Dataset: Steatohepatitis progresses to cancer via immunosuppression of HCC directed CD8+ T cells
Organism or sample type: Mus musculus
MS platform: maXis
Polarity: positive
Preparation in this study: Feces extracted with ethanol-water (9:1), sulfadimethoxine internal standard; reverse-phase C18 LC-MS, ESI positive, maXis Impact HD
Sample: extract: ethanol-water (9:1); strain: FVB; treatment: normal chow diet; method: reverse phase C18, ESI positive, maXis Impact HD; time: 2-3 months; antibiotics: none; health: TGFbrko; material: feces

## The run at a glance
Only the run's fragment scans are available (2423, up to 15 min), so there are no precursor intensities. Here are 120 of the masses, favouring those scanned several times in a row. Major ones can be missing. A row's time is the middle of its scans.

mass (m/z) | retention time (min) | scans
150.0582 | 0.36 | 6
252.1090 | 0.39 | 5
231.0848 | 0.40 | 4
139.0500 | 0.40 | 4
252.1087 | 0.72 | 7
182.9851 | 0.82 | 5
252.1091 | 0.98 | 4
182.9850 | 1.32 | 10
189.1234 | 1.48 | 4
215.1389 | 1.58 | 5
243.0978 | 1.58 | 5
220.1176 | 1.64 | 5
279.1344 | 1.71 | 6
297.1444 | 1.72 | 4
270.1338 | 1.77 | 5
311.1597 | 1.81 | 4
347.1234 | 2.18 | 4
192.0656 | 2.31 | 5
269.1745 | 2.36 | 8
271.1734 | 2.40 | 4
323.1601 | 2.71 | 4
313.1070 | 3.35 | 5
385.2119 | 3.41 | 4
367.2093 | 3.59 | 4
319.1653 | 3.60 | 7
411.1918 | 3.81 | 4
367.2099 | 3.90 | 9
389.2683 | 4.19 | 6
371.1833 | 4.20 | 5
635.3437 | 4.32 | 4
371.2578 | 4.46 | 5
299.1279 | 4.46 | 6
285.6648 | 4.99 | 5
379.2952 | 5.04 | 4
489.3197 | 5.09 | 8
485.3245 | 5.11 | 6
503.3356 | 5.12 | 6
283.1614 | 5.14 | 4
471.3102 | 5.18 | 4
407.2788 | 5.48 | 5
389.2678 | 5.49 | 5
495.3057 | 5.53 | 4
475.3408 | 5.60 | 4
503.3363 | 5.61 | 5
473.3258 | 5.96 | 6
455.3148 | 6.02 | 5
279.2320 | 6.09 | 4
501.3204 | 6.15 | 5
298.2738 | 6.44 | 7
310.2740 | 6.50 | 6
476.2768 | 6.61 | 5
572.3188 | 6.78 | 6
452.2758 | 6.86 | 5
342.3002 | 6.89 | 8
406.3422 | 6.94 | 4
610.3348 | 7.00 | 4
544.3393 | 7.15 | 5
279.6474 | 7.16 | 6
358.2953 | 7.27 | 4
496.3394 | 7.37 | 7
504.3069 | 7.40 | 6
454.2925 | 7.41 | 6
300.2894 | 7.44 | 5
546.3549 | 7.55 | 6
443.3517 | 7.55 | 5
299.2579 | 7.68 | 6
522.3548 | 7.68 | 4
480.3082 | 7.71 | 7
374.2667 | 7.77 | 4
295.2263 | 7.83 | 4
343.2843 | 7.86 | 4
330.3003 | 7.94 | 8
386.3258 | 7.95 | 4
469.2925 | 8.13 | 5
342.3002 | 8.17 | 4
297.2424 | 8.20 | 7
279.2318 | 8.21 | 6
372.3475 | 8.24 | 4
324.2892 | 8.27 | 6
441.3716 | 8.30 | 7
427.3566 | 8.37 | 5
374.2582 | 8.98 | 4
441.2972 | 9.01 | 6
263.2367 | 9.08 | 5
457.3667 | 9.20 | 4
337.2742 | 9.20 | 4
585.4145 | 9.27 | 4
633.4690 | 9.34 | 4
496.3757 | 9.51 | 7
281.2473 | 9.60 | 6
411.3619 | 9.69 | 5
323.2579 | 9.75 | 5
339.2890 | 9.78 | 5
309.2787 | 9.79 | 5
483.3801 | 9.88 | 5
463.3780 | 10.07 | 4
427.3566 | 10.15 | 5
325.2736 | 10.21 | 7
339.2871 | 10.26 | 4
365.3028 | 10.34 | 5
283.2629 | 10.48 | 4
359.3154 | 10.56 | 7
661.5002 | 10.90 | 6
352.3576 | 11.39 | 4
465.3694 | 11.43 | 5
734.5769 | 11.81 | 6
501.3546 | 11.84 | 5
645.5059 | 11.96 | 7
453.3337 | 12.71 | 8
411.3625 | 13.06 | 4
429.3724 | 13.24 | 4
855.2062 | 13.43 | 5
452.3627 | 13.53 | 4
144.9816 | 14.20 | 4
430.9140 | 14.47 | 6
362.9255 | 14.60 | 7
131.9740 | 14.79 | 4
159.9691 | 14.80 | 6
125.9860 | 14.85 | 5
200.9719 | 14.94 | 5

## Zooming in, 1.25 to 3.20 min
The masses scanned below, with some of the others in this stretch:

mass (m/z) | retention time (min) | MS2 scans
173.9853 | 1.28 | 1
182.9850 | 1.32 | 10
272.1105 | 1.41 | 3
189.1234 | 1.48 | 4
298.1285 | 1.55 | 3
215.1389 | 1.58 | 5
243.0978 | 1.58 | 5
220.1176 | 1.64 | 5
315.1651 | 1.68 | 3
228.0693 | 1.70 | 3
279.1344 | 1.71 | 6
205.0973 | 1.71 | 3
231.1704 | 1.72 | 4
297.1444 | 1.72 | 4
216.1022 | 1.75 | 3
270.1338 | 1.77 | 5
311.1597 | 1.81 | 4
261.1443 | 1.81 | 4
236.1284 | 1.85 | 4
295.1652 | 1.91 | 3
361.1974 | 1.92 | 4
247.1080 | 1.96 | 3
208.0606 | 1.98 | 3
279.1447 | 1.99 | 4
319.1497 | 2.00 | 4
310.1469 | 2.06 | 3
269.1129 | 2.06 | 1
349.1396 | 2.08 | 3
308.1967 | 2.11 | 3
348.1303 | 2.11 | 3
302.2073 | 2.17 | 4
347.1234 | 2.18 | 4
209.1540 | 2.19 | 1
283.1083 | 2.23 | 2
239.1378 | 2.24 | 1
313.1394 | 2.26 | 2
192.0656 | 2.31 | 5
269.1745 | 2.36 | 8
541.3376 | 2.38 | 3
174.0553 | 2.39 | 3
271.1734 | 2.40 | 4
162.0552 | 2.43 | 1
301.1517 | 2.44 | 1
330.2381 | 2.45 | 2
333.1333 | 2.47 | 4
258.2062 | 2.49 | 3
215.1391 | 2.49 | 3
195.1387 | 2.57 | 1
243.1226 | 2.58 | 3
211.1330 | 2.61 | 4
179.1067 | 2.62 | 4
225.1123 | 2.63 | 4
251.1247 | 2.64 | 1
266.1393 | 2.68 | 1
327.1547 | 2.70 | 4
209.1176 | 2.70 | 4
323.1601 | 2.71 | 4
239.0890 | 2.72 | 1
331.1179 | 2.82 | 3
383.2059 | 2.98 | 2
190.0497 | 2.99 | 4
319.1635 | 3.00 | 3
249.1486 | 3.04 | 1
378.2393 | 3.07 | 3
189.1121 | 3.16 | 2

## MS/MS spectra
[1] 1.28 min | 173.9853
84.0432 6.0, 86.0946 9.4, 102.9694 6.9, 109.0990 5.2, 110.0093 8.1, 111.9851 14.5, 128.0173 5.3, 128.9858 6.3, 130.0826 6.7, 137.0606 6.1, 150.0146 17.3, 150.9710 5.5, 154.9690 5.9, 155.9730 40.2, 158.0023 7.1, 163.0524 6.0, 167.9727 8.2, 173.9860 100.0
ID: Tentative composition C5H4NO4S+. A better scan would help confirm this.

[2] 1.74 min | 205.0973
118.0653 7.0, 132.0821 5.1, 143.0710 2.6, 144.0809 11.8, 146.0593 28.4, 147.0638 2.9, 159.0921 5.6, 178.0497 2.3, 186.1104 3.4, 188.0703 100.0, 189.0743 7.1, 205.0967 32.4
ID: Level 2: Tryptophan | C11H12N2O2 | [M+H]+ | NC(Cc1c[nH]c2ccccc12)C(=O)O Could also be O=C(O)CNCc1c[nH]c2ccccc12. (Indoles and derivatives).
Annotated peaks:
- 118.0653 C8H8N+ loss of C3H5NO2
- 144.0809 C10H10N+ loss of CH3NO2
- 146.0593 C9H8NO+ loss of C2H5NO
- 159.0921 C10H11N2+ loss of CH2O2
- 188.0703 C11H10NO2+ loss of NH3
- 205.0967 C11H13N2O2+ precursor

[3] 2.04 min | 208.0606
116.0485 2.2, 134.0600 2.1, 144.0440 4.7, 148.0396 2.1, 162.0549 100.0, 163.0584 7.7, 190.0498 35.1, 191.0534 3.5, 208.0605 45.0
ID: The ion is C10H10NO4+.
Annotated peaks:
- 144.0440 C9H6NO+ loss of CH2O2 + H2O
- 162.0549 C9H8NO2+ loss of CH2O2
- 190.0498 C10H8NO3+ loss of H2O
- 208.0605 C10H10NO4+ precursor

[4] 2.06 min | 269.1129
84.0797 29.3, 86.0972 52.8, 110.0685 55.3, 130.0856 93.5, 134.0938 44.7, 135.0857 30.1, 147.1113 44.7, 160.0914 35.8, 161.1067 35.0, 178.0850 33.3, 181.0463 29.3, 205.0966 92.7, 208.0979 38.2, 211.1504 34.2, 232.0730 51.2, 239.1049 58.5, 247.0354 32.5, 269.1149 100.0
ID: Mass differences fit CH2O2 + H2O to 205.0966. Fragments with one fitting formula: 161.1067 C10H13N2+. No confident formula. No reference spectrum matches.

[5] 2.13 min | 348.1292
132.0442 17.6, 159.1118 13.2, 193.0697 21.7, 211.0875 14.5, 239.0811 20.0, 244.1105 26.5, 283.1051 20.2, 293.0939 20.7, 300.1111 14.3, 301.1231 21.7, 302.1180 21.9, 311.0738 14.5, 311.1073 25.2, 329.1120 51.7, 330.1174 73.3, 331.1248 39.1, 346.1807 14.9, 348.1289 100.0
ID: Mass differences fit H2O to 330.1174. No confident formula. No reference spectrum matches.

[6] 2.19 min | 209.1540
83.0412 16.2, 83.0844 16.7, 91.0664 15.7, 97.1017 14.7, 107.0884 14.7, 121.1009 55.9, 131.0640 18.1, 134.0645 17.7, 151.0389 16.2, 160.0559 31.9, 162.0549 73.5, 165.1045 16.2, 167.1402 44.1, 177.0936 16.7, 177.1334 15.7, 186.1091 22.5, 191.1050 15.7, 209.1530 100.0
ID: Tentative composition C13H21O2+. Much of the strong signal is not assigned to this ion.

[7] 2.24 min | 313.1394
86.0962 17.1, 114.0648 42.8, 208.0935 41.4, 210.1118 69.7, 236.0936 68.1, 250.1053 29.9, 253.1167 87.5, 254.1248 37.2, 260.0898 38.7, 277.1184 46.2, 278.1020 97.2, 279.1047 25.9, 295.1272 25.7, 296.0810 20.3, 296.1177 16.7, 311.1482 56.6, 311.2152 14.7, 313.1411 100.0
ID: Mass differences fit H2O + NH3 to 278.1020, 2 H2O to 277.1184. Tentative formulas, best first: C14H21N2O6+, score 0.72. The first would be C14H20N2O6 as [M+H]+. Assuming C14H21N2O6+: fragments: 295.1272 C14H19N2O5+, 278.1020 C14H16NO5+, 277.1184 C14H17N2O4+, 253.1167 C12H17N2O4+, 210.1118 C11H16NO3+, 86.0962 C5H12N+. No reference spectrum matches.

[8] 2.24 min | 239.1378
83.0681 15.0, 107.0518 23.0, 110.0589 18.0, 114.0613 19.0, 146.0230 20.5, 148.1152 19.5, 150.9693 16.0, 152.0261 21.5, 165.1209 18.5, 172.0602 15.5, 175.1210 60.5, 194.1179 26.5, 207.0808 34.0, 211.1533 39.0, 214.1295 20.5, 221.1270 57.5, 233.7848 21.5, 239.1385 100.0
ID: Tentative composition C12H19N2O3+. A better scan would help confirm this.

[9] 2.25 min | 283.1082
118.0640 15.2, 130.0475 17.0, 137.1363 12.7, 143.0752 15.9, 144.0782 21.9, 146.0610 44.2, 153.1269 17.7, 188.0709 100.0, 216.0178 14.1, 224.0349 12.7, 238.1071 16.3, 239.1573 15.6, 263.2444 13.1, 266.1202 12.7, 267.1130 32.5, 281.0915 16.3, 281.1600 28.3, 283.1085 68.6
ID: Tentative composition C16H15N2O3+.

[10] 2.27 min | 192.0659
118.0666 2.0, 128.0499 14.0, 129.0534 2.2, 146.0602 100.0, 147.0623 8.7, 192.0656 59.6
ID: Ion C10H10NO3+, likely [M+H]+ of C10H9NO3; structure open.
Annotated peaks:
- 128.0499 C9H6N+ loss of CH2O2 + H2O
- 146.0602 C9H8NO+ loss of CH2O2
- 192.0656 C10H10NO3+ precursor
Chance of each structure for C10H9NO3 [M+H]+:
- (2-oxo-2,3-dihydro-1H-indol-3-yl)acetic acid, O=C(O)CC1C(O)=Nc2ccccc21 (0.22)
- 3-oxo-2,4-dihydro-1H-quinoline-2-carboxylic acid, O=C(O)C1Nc2ccccc2CC1=O (0.06)
- 2-oxo-1,2,3,4-tetrahydroquinoline-4-carboxylic acid, O=C(O)C1CC(O)=Nc2ccccc21 (0.03)
- 5-hydroxyindole-3-acetic acid, O=C(O)Cc1c[nH]c2ccc(O)cc12 (0.03)
- something else (0.66)

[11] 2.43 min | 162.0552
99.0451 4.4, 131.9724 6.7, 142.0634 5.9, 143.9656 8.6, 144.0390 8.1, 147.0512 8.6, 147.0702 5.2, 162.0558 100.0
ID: Tentative composition C9H8NO2+. A better scan would help confirm this.

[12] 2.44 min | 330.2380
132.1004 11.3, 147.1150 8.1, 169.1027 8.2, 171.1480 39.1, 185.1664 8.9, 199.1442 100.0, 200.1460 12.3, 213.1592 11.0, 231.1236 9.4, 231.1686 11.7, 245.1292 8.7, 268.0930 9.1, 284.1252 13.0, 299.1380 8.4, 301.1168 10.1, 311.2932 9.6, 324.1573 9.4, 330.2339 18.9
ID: Ion C16H32N3O4+, likely [M+H]+ of C16H31N3O4; structure open.
Annotated peaks:
- 171.1480 C9H19N2O+
- 199.1442 C10H19N2O2+
- 213.1592 C11H21N2O2+
Chance of each structure for C16H31N3O4 [M+H]+:
- COC(=O)C(NC(=O)C(NC(=O)C(N)C(C)C)C(C)C)C(C)C (0.07)
- Val-Val-Ile, CCC(C)C(NC(=O)C(NC(=O)C(N)C(C)C)C(C)C)C(=O)O (0.04)
- something else (0.89)

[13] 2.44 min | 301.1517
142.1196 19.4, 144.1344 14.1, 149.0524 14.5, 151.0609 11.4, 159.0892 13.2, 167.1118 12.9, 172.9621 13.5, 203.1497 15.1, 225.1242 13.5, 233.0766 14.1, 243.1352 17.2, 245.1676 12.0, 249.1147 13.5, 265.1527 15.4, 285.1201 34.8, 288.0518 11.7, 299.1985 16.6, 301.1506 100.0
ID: Tentative composition C15H22N2NaO3+.

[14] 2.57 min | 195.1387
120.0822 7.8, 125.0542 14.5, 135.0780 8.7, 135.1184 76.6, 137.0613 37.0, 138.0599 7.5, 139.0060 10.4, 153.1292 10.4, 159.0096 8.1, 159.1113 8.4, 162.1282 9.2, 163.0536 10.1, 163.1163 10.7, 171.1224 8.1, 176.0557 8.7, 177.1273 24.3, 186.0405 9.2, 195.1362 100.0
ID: Mass differences fit H2O to 177.1273, C2H4O2 to 135.1184. No confident formula. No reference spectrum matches.

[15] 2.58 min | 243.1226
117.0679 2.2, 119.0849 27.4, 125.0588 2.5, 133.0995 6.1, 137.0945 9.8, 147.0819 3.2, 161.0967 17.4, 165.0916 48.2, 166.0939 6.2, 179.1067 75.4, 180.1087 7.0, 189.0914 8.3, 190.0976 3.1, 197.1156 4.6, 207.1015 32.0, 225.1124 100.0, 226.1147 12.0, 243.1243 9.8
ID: Ion C12H19O5+, likely [M+H]+ of C12H18O5; structure open.
Annotated peaks:
- 119.0849 C9H11+
- 161.0967 C11H13O+
- 165.0916 C10H13O2+ loss of C2H6O3
- 179.1067 C11H15O2+ loss of CH2O2 + H2O
- 189.0914 C12H13O2+ loss of 3 H2O
- 207.1015 C12H15O3+ loss of 2 H2O
- 225.1124 C12H17O4+ loss of H2O
- 243.1243 C12H19O5+ precursor
Chance of each structure for C12H18O5 [M+H]+:
- O=C(O)CCC12CCCCC1(O)OC(=O)CC2 (0.10)
- O=C(O)CCC1(CCC(=O)O)CCCCC1=O (0.09)
- O=C(O)CCCCC1C(=O)CCC1CC(=O)O (in silico) (0.07)
- CC1CCC(CC(=O)O)C(CCC(=O)O)C1=O (0.05)
- 3-[3-(2-carboxyethyl)-2-oxocyclohexyl]propanoic acid, O=C(O)CCC1CCCC(CCC(=O)O)C1=O (0.04)
- something else (0.65)

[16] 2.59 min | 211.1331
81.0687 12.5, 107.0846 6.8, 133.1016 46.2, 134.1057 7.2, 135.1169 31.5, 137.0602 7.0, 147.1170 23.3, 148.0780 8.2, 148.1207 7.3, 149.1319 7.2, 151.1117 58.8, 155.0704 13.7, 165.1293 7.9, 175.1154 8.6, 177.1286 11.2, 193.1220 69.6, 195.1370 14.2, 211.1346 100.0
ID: Formula C12H18O3, ion [M+H]+. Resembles Jasmonic acid (CCC=CCC1C(=O)CCC1CC(=O)O) but not peak for peak; possibly an isomer. Compound class: Fatty Acyls.
Annotated peaks:
- 107.0846 C8H11+
- 133.1016 C10H13+ loss of C2H6O3
- 137.0602 C8H9O2+ loss of C4H10O
- 147.1170 C11H15+ loss of CH2O2 + H2O
- 151.1117 C10H15O+ loss of C2H4O2
- 155.0704 C8H11O3+ loss of C4H8
- 193.1220 C12H17O2+ loss of H2O
- 211.1346 C12H19O3+ precursor

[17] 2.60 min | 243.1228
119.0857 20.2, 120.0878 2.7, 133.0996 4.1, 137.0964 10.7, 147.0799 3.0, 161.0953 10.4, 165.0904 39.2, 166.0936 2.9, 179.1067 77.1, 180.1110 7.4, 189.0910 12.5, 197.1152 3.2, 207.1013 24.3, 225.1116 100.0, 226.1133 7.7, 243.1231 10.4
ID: Ion C12H19O5+, likely [M+H]+ of C12H18O5; structure open.
Annotated peaks:
- 119.0857 C9H11+
- 137.0964 C9H13O+
- 161.0953 C11H13O+
- 165.0904 C10H13O2+ loss of C2H6O3
- 179.1067 C11H15O2+ loss of CH2O2 + H2O
- 189.0910 C12H13O2+ loss of 3 H2O
- 207.1013 C12H15O3+ loss of 2 H2O
- 225.1116 C12H17O4+ loss of H2O
- 243.1231 C12H19O5+ precursor
Chance of each structure for C12H18O5 [M+H]+:
- O=C(O)CCC12CCCCC1(O)OC(=O)CC2 (0.10)
- O=C(O)CCC1(CCC(=O)O)CCCCC1=O (0.09)
- O=C(O)CCCCC1C(=O)CCC1CC(=O)O (in silico) (0.07)
- CC1CCC(CC(=O)O)C(CCC(=O)O)C1=O (0.05)
- 3-[3-(2-carboxyethyl)-2-oxocyclohexyl]propanoic acid, O=C(O)CCC1CCCC(CCC(=O)O)C1=O (0.04)
- something else (0.65)

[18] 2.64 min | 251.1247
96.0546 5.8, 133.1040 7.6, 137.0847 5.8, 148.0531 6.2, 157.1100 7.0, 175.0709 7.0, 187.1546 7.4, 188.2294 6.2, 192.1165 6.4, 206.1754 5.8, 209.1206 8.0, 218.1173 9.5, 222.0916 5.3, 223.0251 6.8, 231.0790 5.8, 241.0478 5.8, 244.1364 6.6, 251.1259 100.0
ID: Tentative composition C12H20NaO4+. This ion alone may not settle the call.

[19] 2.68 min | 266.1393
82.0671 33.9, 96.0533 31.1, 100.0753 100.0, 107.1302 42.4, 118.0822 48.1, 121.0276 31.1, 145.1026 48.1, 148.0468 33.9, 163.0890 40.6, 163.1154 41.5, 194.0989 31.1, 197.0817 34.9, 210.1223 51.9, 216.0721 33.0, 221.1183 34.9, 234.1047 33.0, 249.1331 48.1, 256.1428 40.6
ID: Mass differences fit CH3NO to 221.1183. No confident formula. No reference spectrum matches.

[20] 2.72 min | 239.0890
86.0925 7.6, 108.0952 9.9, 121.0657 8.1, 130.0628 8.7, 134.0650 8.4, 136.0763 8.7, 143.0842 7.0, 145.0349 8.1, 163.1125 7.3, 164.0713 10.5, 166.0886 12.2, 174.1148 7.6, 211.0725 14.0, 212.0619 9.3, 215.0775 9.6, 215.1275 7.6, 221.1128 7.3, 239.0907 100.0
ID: No confident formula. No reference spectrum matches.

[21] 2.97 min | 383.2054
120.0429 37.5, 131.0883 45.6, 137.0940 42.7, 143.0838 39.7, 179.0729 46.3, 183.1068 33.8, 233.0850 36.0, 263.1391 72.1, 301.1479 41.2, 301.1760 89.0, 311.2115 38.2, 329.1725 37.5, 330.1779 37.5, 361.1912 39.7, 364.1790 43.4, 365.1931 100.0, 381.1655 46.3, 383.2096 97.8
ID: Mass differences fit H2O to 365.1931, 3 H2O to 329.1725. No confident formula. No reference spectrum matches.

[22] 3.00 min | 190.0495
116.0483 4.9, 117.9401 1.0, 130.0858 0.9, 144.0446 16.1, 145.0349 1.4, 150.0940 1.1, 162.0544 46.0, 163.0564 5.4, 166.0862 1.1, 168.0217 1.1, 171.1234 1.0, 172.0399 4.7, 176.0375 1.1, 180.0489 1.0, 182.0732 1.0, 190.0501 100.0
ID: Ion C10H8NO3+, likely [M+H]+ of C10H7NO3; structure open. A better scan would help confirm this.
Annotated peaks:
- 116.0483 C8H6N+ loss of C2H2O3
- 144.0446 C9H6NO+ loss of CH2O2
- 162.0544 C9H8NO2+ loss of CO
- 172.0399 C10H6NO2+ loss of H2O
- 190.0501 C10H8NO3+ precursor
Chance of each structure for C10H7NO3 [M+H]+:
- Kynurenic acid, O=C(O)c1cc(=O)c2ccccc2[nH]1 (0.28)
- 8-hydroxy-2-quinolinecarboxylic acid, O=C(O)c1ccc2cccc(O)c2n1 (0.08)
- something else (0.64)

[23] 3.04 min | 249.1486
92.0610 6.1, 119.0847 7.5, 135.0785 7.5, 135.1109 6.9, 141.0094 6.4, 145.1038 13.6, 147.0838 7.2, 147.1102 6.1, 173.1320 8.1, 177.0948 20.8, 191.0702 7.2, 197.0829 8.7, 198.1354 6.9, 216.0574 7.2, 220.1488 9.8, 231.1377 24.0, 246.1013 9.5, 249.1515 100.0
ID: Mass differences fit H2O to 231.1377. Fragments with one fitting formula: 173.1320 C13H17+, 119.0847 C9H11+. No confident formula. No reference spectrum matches.

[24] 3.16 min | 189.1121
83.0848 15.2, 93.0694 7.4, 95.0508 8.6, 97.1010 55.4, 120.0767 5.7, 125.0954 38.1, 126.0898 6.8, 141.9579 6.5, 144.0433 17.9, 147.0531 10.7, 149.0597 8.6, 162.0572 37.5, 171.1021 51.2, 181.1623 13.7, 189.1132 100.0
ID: Ion C9H17O4+, likely [M+H]+ of C9H16O4; structure open.
Annotated peaks:
- 83.0848 C6H11+
- 93.0694 C7H9+
- 97.1010 C7H13+ loss of C2H4O4
- 125.0954 C8H13O+ loss of CH2O2 + H2O
- 171.1021 C9H15O3+ loss of H2O
- 189.1132 C9H17O4+ precursor
Chance of each structure for C9H16O4 [M+H]+:
- Azelaic acid, O=C(O)CCCCCCCC(=O)O (0.15)
- something else (0.85)

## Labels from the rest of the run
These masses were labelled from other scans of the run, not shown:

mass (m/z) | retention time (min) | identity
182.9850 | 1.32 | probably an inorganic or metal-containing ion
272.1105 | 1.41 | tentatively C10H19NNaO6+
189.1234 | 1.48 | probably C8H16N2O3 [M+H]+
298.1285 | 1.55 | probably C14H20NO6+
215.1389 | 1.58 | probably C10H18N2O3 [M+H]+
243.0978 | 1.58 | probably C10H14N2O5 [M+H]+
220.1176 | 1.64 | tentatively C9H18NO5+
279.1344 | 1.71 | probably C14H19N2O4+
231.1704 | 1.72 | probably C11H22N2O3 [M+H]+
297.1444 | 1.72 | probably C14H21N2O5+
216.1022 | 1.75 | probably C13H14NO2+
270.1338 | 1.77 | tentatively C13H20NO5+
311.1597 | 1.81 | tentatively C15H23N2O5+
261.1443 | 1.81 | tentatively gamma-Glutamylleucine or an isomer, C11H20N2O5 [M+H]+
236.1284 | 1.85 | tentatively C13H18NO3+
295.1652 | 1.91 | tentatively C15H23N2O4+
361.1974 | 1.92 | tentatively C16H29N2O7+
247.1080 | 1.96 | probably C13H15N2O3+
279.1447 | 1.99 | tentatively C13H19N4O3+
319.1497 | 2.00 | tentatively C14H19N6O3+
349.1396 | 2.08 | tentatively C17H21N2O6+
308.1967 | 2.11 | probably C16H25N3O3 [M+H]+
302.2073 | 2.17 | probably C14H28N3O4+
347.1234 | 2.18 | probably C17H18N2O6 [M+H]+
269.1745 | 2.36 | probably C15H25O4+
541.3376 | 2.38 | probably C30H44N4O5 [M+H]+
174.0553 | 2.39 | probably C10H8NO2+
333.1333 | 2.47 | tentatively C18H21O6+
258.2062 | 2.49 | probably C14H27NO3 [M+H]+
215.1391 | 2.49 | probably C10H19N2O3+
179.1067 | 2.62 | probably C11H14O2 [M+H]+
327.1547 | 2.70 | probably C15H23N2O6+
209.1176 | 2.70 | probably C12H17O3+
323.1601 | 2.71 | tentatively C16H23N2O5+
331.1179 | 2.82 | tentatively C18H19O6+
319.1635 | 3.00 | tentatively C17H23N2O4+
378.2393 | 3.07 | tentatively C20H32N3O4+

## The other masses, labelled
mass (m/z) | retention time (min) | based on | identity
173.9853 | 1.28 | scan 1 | tentatively C5H4NO4S+
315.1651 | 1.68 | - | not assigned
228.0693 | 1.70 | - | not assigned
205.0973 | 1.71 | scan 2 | putatively Tryptophan or an isomer, C11H12N2O2 [M+H]+
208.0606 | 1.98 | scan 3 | C10H10NO4+
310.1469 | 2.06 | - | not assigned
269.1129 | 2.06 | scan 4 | not assigned
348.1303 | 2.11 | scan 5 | not assigned
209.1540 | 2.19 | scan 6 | tentatively C13H21O2+ (the spectrum may be mixed)
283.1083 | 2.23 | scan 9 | tentatively C16H15N2O3+
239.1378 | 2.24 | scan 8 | tentatively C12H19N2O3+
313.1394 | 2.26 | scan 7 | not assigned
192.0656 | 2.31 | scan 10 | probably C10H9NO3 [M+H]+
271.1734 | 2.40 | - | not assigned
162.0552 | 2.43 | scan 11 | tentatively C9H8NO2+
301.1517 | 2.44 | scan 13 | tentatively C15H22N2NaO3+
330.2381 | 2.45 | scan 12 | probably C16H31N3O4 [M+H]+
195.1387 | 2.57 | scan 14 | not assigned
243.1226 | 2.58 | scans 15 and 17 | probably C12H18O5 [M+H]+
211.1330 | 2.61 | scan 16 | tentatively Jasmonic acid or an isomer, C12H18O3 [M+H]+
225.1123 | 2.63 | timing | probably [M+H-H2O]+ of the molecule that gives 243.1226 (C12H18O5)
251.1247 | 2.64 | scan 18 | tentatively C12H20NaO4+
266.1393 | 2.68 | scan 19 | not assigned
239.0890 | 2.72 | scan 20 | not assigned
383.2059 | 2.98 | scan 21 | not assigned
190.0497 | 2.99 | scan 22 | probably C10H7NO3 [M+H]+
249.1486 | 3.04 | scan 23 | not assigned
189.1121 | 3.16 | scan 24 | probably C9H16O4 [M+H]+

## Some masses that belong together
- At 2.58 min, 2 masses probably come from one molecule, C12H18O5: 243.1226 [M+H]+ and 225.1123 [M+H-H2O]+.